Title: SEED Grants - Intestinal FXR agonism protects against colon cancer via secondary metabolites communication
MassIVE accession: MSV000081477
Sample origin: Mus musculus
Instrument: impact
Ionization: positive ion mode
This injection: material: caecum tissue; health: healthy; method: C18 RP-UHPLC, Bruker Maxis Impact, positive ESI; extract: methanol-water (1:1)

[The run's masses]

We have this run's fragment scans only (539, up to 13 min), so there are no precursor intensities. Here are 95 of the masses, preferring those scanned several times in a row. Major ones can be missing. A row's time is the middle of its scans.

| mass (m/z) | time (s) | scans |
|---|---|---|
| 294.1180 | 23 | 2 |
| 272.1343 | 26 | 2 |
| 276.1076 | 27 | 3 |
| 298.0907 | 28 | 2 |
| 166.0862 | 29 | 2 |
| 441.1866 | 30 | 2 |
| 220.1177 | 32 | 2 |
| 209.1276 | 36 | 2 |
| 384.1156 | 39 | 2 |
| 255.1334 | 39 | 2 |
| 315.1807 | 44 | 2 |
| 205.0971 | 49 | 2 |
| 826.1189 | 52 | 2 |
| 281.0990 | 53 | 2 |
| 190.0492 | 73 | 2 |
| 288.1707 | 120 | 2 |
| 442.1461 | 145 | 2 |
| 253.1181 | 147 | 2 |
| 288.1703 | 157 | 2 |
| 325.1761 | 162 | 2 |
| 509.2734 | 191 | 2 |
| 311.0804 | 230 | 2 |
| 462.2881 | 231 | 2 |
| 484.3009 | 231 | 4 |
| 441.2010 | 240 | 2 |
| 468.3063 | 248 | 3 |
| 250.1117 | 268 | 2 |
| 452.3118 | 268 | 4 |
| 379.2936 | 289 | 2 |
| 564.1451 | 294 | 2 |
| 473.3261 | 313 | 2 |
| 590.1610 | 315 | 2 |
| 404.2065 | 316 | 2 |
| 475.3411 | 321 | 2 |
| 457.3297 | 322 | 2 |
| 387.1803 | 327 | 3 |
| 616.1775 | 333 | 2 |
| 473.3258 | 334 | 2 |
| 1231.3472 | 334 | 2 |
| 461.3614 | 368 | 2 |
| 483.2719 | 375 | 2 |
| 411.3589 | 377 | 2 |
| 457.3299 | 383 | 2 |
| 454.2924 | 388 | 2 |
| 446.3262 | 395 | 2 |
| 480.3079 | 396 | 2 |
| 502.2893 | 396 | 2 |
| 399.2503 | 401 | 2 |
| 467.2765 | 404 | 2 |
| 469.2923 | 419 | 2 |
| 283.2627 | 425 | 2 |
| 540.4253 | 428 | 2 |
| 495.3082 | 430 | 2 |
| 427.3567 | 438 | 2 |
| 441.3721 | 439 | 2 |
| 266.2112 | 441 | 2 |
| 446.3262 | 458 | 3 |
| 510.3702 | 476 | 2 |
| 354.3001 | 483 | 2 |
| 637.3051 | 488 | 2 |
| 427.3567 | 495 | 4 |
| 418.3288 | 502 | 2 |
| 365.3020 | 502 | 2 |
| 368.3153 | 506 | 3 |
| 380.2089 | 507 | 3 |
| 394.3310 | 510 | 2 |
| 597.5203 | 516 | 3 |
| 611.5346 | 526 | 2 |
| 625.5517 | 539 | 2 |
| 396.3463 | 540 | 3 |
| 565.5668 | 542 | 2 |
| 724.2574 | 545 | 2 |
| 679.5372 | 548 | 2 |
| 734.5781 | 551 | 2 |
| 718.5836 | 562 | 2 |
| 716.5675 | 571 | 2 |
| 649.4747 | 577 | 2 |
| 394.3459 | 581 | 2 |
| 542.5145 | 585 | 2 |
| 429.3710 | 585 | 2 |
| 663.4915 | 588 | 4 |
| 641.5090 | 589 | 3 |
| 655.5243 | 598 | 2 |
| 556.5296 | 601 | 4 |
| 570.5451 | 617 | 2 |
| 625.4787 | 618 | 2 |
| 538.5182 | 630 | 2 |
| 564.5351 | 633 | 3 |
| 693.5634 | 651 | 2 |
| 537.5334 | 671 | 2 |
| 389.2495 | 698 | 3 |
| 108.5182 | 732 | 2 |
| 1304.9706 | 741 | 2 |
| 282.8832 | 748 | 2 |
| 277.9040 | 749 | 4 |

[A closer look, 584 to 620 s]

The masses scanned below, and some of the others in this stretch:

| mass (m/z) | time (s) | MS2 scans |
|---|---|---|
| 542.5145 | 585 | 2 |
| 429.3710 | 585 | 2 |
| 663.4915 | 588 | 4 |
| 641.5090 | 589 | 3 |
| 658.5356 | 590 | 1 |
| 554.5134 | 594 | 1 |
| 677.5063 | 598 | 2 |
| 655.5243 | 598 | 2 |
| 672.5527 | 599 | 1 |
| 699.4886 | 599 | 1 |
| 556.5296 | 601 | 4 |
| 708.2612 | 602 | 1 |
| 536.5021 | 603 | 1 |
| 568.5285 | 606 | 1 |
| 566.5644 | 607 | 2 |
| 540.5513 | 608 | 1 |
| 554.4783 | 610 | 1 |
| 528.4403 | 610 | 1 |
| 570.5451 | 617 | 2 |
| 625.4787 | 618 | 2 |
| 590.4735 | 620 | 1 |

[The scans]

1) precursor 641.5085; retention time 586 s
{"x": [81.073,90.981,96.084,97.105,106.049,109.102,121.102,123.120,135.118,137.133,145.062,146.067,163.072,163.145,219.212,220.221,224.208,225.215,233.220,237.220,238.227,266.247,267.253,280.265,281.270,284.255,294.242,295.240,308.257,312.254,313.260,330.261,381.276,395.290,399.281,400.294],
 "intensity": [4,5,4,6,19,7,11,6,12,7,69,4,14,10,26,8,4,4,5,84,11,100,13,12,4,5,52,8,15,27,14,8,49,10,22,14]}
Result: Ion C36H69N2O7+, likely [M+H]+ of C36H68N2O7; structure open.

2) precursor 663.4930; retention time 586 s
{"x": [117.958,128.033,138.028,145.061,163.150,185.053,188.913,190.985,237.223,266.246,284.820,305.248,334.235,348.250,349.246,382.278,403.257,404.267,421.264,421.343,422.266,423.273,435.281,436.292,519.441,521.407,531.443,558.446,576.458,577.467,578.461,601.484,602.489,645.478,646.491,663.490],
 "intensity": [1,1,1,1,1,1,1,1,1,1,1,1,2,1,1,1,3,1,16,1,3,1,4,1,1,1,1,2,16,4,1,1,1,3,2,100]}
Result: Comes out with scan 1, and the two masses fit one molecule, C36H68N2O7, as [M+H]+ there and [M+Na]+ here. Tentatively Topostin D (D640), CCCCCCCCCCCCCC(CC(=O)NCC(=O)NC(CO)C(=O)O)OC(=O)CCCCCCCCCCCC(C)C or a related isomer (C36H68N2O7, [M+Na]+).

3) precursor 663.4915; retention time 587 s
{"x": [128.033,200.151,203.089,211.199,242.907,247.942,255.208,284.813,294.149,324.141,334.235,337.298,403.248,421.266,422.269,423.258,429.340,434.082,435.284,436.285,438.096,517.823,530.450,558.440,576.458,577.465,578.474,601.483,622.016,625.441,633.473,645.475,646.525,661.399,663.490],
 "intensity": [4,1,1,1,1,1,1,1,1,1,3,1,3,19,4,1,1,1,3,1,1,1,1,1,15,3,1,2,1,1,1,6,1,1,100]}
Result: Elutes with scan 1, and the two masses fit one molecule, C36H68N2O7, as [M+H]+ there and [M+Na]+ here. Tentatively Topostin D (D640), CCCCCCCCCCCCCC(CC(=O)NCC(=O)NC(CO)C(=O)O)OC(=O)CCCCCCCCCCCC(C)C or a related isomer (C36H68N2O7, [M+Na]+). (p = 0.52). Likely class: Carboxylic acids and derivatives.
Peak assignments:
m/z 294.149 C19H20NO2+
m/z 324.141 C14H23NNaO6+
m/z 334.235 C18H33NNaO3+
m/z 421.266 C21H38N2NaO5+
m/z 435.284 C22H40N2NaO5+
m/z 576.458 C33H63NNaO5+ (loss of C3H5NO2)
m/z 578.474 C33H65NNaO5+ (loss of C3H3NO2)
m/z 663.490 C36H68N2NaO7+ (precursor)

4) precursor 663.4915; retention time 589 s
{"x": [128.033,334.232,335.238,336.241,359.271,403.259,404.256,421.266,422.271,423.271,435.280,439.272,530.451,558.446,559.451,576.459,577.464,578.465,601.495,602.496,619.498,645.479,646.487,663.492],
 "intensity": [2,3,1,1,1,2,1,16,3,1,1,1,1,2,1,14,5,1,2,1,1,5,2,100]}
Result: Comes out with scan 1, and together they fit one molecule, C36H68N2O7, as [M+H]+ there and [M+Na]+ here. Tentatively Topostin D (D640), CCCCCCCCCCCCCC(CC(=O)NCC(=O)NC(CO)C(=O)O)OC(=O)CCCCCCCCCCCC(C)C or a related isomer (C36H68N2O7, [M+Na]+). (p = 0.53).
Peak assignments:
m/z 128.033 C3H7NNaO3+
m/z 421.266 C21H38N2NaO5+
m/z 576.459 C33H63NNaO5+ (loss of C3H5NO2)
m/z 645.479 C36H66N2NaO6+ (loss of H2O)
m/z 646.487 C36H67N2NaO6+•
m/z 663.492 C36H68N2NaO7+ (precursor)

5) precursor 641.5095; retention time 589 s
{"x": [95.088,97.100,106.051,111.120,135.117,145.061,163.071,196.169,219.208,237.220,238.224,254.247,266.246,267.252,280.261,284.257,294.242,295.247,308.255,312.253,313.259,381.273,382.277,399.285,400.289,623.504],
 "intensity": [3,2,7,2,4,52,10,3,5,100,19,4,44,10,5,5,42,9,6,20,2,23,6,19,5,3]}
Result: Appears at about the same time as scan 2, and the two masses fit one molecule, C36H68N2O7, as [M+Na]+ there and [M+H]+ here. That would make the ion C36H69N2O7+.
Peak assignments:
m/z 135.117 C10H15+
m/z 145.061 C5H9N2O3+
m/z 163.071 C5H11N2O4+
m/z 219.208 C11H27N2O2+
m/z 237.220 C16H29O+
m/z 284.257 C17H34NO2+
m/z 294.242 C18H32NO2+
m/z 312.253 C18H34NO3+
m/z 381.273 C21H37N2O4+
m/z 399.285 C21H39N2O5+
Candidates for C36H68N2O7 [M+H]+, with the chance of each:
0.21 Topostin D (D640), CCCCCCCCCCCCCC(CC(=O)NCC(=O)NC(CO)C(=O)O)OC(=O)CCCCCCCCCCCC(C)C
0.20 CC(C)CCCCCCCCCCCC(=O)OC(CCCCCCCCCCC(C)C)CC(=O)NCC(=O)NC(CO)C(=O)O
0.13 NAGlySer 15:0/16:0, CCCCCCCCCCCCCCC(=O)OC(CCCCCCCC)CCCCCCC(=O)NCC(=O)NC(CO)C(=O)O
0.46 something else

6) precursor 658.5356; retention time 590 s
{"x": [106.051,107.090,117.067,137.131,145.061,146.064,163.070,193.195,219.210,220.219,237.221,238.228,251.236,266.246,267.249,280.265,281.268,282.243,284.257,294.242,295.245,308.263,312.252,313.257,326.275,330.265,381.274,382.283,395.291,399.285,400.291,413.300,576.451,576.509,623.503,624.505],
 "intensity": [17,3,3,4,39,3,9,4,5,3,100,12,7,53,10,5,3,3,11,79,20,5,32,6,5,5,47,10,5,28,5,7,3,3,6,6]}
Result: Appears at about the same time as scan 2, and the two masses fit one molecule, C36H68N2O7, as [M+Na]+ there and [M+NH4]+ here. The ion is then C36H72N3O7+.
Peak assignments:
m/z 145.061 C5H9N2O3+
m/z 193.195 C14H25+
m/z 219.210 C16H27+
m/z 237.221 C16H29O+
m/z 238.228 C14H28N3+
m/z 294.242 C18H32NO2+
m/z 312.252 C18H34NO3+
m/z 330.265 C18H36NO4+
m/z 399.285 C21H39N2O5+
m/z 413.300 C22H41N2O5+
Candidates for C36H68N2O7 [M+NH4]+, with the chance of each:
0.16 NAGlySer 15:0/16:0, CCCCCCCCCCCCCCC(=O)OC(CCCCCCCC)CCCCCCC(=O)NCC(=O)NC(CO)C(=O)O
0.14 CC(C)CCCCCCCCCCCC(=O)OC(CCCCCCCCCCC(C)C)CC(=O)NCC(=O)NC(CO)C(=O)O
0.05 Topostin D (D640), CCCCCCCCCCCCCC(CC(=O)NCC(=O)NC(CO)C(=O)O)OC(=O)CCCCCCCCCCCC(C)C
0.65 something else

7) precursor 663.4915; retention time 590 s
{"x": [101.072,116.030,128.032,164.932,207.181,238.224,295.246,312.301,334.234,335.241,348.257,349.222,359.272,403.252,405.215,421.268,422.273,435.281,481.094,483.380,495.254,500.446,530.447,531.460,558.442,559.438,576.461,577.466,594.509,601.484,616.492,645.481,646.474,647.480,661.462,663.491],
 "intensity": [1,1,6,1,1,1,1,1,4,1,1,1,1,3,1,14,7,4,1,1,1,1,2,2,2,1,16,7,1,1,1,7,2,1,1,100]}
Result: Appears at about the same time as scan 1, and the two masses fit one molecule, C36H68N2O7, as [M+H]+ there and [M+Na]+ here. Tentatively Topostin D (D640), CCCCCCCCCCCCCC(CC(=O)NCC(=O)NC(CO)C(=O)O)OC(=O)CCCCCCCCCCCC(C)C or a related isomer (C36H68N2O7, [M+Na]+). (p = 0.52).
Peak assignments:
m/z 128.032 C3H7NNaO3+
m/z 334.234 C18H33NNaO3+
m/z 421.268 C21H38N2NaO5+
m/z 531.460 C31H63O6+ (loss of C5H5N2NaO)
m/z 559.438 C35H59O5+
m/z 645.481 C36H66N2NaO6+ (loss of H2O)
m/z 663.491 C36H68N2NaO7+ (precursor)

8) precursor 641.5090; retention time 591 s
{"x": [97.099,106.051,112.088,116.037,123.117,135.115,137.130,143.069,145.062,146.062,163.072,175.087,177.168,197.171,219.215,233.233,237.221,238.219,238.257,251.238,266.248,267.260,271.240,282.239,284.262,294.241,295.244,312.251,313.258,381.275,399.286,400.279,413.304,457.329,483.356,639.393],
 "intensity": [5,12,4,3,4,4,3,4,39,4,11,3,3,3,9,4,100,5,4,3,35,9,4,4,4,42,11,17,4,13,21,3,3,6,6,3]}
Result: Comes out with scan 2, and together they fit one molecule, C36H68N2O7, as [M+Na]+ there and [M+H]+ here. So this ion is probably C36H69N2O7+.
Peak assignments:
m/z 123.117 C9H15+
m/z 163.072 C5H11N2O4+
m/z 237.221 C16H29O+
m/z 266.248 C17H32NO+
m/z 381.275 C21H37N2O4+
m/z 399.286 C21H39N2O5+
Candidates for C36H68N2O7 [M+H]+, with the chance of each:
0.10 CC(C)CCCCCCCCCCCC(=O)OC(CCCCCCCCCCC(C)C)CC(=O)NCC(=O)NC(CO)C(=O)O
0.08 Topostin D (D640), CCCCCCCCCCCCCC(CC(=O)NCC(=O)NC(CO)C(=O)O)OC(=O)CCCCCCCCCCCC(C)C
0.82 something else

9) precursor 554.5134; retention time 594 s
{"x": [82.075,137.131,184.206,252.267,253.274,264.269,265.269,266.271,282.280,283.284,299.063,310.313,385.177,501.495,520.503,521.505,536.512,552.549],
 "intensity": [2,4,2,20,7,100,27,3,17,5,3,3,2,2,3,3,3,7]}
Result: Ion formula probably C34H68NO4+. A better scan would help confirm this. (p = 0.78).
Peak assignments:
m/z 252.267 C17H34N+
m/z 264.269 C18H34N+

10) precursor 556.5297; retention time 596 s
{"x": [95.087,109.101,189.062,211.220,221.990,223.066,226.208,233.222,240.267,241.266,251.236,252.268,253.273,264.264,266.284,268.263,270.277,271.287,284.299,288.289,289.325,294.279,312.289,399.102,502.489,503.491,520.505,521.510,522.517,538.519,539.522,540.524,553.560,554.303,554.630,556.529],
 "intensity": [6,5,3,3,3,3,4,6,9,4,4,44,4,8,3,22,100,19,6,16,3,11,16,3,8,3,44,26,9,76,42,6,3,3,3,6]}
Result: Composition C34H70NO4+; not identified further. A better scan would help confirm this.

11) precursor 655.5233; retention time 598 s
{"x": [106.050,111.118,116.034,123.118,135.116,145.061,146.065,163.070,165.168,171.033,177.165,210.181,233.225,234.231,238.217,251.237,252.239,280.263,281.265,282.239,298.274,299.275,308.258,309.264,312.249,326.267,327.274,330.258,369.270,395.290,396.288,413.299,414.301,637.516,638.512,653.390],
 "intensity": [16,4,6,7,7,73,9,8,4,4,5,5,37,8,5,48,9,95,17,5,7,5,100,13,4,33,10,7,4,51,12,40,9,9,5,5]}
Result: Ion C37H71N2O7+, likely [M+H]+ of C37H70N2O7; structure open. (p = 0.97).
Peak assignments:
m/z 106.050 C3H8NO3+
m/z 111.118 C8H15+
m/z 116.034 C4H6NO3+
m/z 123.118 C9H15+
m/z 135.116 C10H15+
m/z 145.061 C5H9N2O3+
m/z 233.225 C17H29+
m/z 238.217 C15H28NO+
m/z 251.237 C17H31O+
m/z 280.263 C18H34NO+
m/z 298.274 C18H36NO2+
m/z 308.258 C19H34NO2+
m/z 395.290 C22H39N2O4+
m/z 396.288 C23H40O5+•
m/z 413.299 C22H41N2O5+
m/z 637.516 C37H69N2O6+ (loss of H2O)

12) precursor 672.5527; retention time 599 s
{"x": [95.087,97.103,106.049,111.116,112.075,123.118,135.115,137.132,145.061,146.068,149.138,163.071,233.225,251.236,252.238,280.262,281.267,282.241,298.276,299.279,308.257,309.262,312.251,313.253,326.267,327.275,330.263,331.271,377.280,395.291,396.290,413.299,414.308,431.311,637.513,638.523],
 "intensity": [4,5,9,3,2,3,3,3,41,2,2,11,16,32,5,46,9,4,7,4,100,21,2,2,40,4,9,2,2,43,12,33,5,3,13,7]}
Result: Comes out with scan 11, and together they fit one molecule, C37H70N2O7, as [M+H]+ there and [M+NH4]+ here. That would make the ion C37H74N3O7+.

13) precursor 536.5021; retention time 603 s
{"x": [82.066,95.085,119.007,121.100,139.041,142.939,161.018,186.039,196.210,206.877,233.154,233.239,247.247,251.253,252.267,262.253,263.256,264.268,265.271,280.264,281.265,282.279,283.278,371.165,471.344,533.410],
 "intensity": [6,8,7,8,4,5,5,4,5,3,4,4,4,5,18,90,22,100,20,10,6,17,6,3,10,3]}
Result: Lipid: Cer 34:2;O2 (C34H65NO3, [M+H]+).
Peak assignments:
m/z 82.066 C5H8N+
m/z 95.085 C7H11+
m/z 233.154 C15H21O2+
m/z 252.267 C17H34N+
m/z 262.253 C18H32N+
m/z 264.268 C18H34N+
m/z 280.264 C18H34NO+
m/z 282.279 C18H36NO+

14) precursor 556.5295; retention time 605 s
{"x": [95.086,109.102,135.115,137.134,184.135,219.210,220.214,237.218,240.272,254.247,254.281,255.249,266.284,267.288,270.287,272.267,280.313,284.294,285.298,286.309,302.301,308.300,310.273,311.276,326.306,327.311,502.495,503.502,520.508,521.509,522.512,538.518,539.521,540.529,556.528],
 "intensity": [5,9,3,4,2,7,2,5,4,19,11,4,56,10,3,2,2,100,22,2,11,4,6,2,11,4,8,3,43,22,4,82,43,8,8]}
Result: Probably Cer 34:0;O3, C34H69NO4, as [M+H]+. (p = 0.86).
Peak assignments:
m/z 95.086 C7H11+
m/z 109.102 C8H13+
m/z 219.210 C16H27+
m/z 254.247 C16H32NO+
m/z 266.284 C18H36N+
m/z 284.294 C18H38NO+
m/z 326.306 C20H40NO2+
m/z 520.508 C34H66NO2+ (loss of 2 H2O)
m/z 538.518 C34H68NO3+ (loss of H2O)
m/z 556.528 C34H70NO4+ (precursor)

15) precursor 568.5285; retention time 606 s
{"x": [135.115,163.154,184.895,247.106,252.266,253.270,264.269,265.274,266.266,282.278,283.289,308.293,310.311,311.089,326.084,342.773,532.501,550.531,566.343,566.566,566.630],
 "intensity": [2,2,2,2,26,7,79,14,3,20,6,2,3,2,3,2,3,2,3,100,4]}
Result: Composition C35H70NO4+; not identified further. A better scan would help confirm this.

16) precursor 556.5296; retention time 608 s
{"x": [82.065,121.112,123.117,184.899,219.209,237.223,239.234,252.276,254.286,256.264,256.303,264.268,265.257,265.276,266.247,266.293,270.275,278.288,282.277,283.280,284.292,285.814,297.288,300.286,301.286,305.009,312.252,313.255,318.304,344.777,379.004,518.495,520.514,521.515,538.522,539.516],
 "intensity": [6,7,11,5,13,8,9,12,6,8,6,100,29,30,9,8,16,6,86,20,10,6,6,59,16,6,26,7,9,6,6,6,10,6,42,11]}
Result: Ion formula probably C34H70NO4+. The call may need more than this one scan.

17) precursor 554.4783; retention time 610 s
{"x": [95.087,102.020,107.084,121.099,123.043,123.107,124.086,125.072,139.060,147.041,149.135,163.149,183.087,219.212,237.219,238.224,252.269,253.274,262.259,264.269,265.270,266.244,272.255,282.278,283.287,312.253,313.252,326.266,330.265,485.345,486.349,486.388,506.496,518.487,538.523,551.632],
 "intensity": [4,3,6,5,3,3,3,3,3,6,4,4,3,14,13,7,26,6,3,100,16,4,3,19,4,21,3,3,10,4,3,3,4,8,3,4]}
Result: Ion formula probably C33H64NO5+. A better scan would help confirm this. (p = 0.77).
Peak assignments:
m/z 163.149 C12H19+
m/z 252.269 C17H34N+
m/z 264.269 C18H34N+
m/z 282.278 C18H36NO+
m/z 312.253 C18H34NO3+

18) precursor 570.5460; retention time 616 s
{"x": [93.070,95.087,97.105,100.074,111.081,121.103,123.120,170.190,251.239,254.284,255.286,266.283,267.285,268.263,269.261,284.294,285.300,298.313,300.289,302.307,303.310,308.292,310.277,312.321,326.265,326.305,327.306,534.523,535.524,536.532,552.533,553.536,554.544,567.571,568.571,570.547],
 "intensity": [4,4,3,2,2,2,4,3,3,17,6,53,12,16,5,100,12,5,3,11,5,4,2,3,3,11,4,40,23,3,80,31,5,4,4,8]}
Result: Tentatively the lipid Cer 35:0;O3 (C35H71NO4, [M+H]+). (p = 0.51).
Peak assignments:
m/z 93.070 C7H9+
m/z 254.284 C17H36N+
m/z 268.263 C17H34NO+
m/z 284.294 C18H38NO+
m/z 326.305 C20H40NO2+
m/z 534.523 C35H68NO2+ (loss of 2 H2O)
m/z 552.533 C35H70NO3+ (loss of H2O)
m/z 570.547 C35H72NO4+ (precursor)

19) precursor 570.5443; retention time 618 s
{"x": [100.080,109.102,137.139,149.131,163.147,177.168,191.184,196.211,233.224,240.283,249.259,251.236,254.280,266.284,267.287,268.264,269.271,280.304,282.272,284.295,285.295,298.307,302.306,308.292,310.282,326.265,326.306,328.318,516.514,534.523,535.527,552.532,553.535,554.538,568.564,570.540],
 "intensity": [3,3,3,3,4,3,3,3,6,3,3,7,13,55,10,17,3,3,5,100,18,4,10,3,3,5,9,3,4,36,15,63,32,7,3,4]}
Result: Probably Cer 35:0;O3, C35H71NO4, as [M+H]+. A better scan would help confirm this. (p = 0.71).
Peak assignments:
m/z 266.284 C18H36N+
m/z 268.264 C17H34NO+
m/z 284.295 C18H38NO+
m/z 302.306 C18H40NO2+
m/z 326.306 C20H40NO2+
m/z 534.523 C35H68NO2+ (loss of 2 H2O)
m/z 570.540 C35H72NO4+ (precursor)

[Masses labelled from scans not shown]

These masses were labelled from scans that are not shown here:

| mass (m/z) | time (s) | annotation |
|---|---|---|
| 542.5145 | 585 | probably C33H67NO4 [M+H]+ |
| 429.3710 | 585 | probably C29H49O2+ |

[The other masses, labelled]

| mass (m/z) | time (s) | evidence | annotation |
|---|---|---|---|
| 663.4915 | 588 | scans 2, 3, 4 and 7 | tentatively Topostin D (D640) or an isomer, C36H68N2O7 [M+Na]+ |
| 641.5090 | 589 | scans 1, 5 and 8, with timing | probably [M+H]+ of the molecule that gives 663.4915 (tentatively Topostin D (D640) or an isomer) |
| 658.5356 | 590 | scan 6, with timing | probably [M+NH4]+ of the molecule that gives 663.4915 (tentatively Topostin D (D640) or an isomer) |
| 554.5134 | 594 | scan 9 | tentatively C34H68NO4+ |
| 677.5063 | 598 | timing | probably [M+Na]+ of the molecule that gives 655.5243 (C37H70N2O7) |
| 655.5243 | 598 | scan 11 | probably C37H70N2O7 [M+H]+ |
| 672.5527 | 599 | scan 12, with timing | probably [M+NH4]+ of the molecule that gives 655.5243 (C37H70N2O7) |
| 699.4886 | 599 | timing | probably [M+2Na-H]+ of the molecule that gives 655.5243 (C37H70N2O7) |
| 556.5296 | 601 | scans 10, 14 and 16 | likely Cer 34:0;O3, C34H69NO4 [M+H]+ |
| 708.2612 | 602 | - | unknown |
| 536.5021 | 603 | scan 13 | Cer 34:2;O2, C34H65NO3 [M+H]+ |
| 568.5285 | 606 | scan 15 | probably C35H70NO4+ |
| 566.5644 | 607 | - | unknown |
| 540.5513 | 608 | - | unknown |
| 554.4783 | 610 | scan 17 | tentatively C33H64NO5+ |
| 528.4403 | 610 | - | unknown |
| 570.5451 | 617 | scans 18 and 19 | likely Cer 35:0;O3, C35H71NO4 [M+H]+ |
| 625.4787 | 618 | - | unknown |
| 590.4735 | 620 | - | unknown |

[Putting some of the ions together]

- At 588 s, 3 masses probably come from one molecule, tentatively Topostin D (D640) or an isomer (C36H68N2O7): 663.4915 [M+Na]+, 641.5090 [M+H]+ and 658.5356 [M+NH4]+.
- At 598 s, 4 masses probably come from one molecule, C37H70N2O7: 655.5243 [M+H]+, 677.5063 [M+Na]+, 672.5527 [M+NH4]+ and 699.4886 [M+2Na-H]+.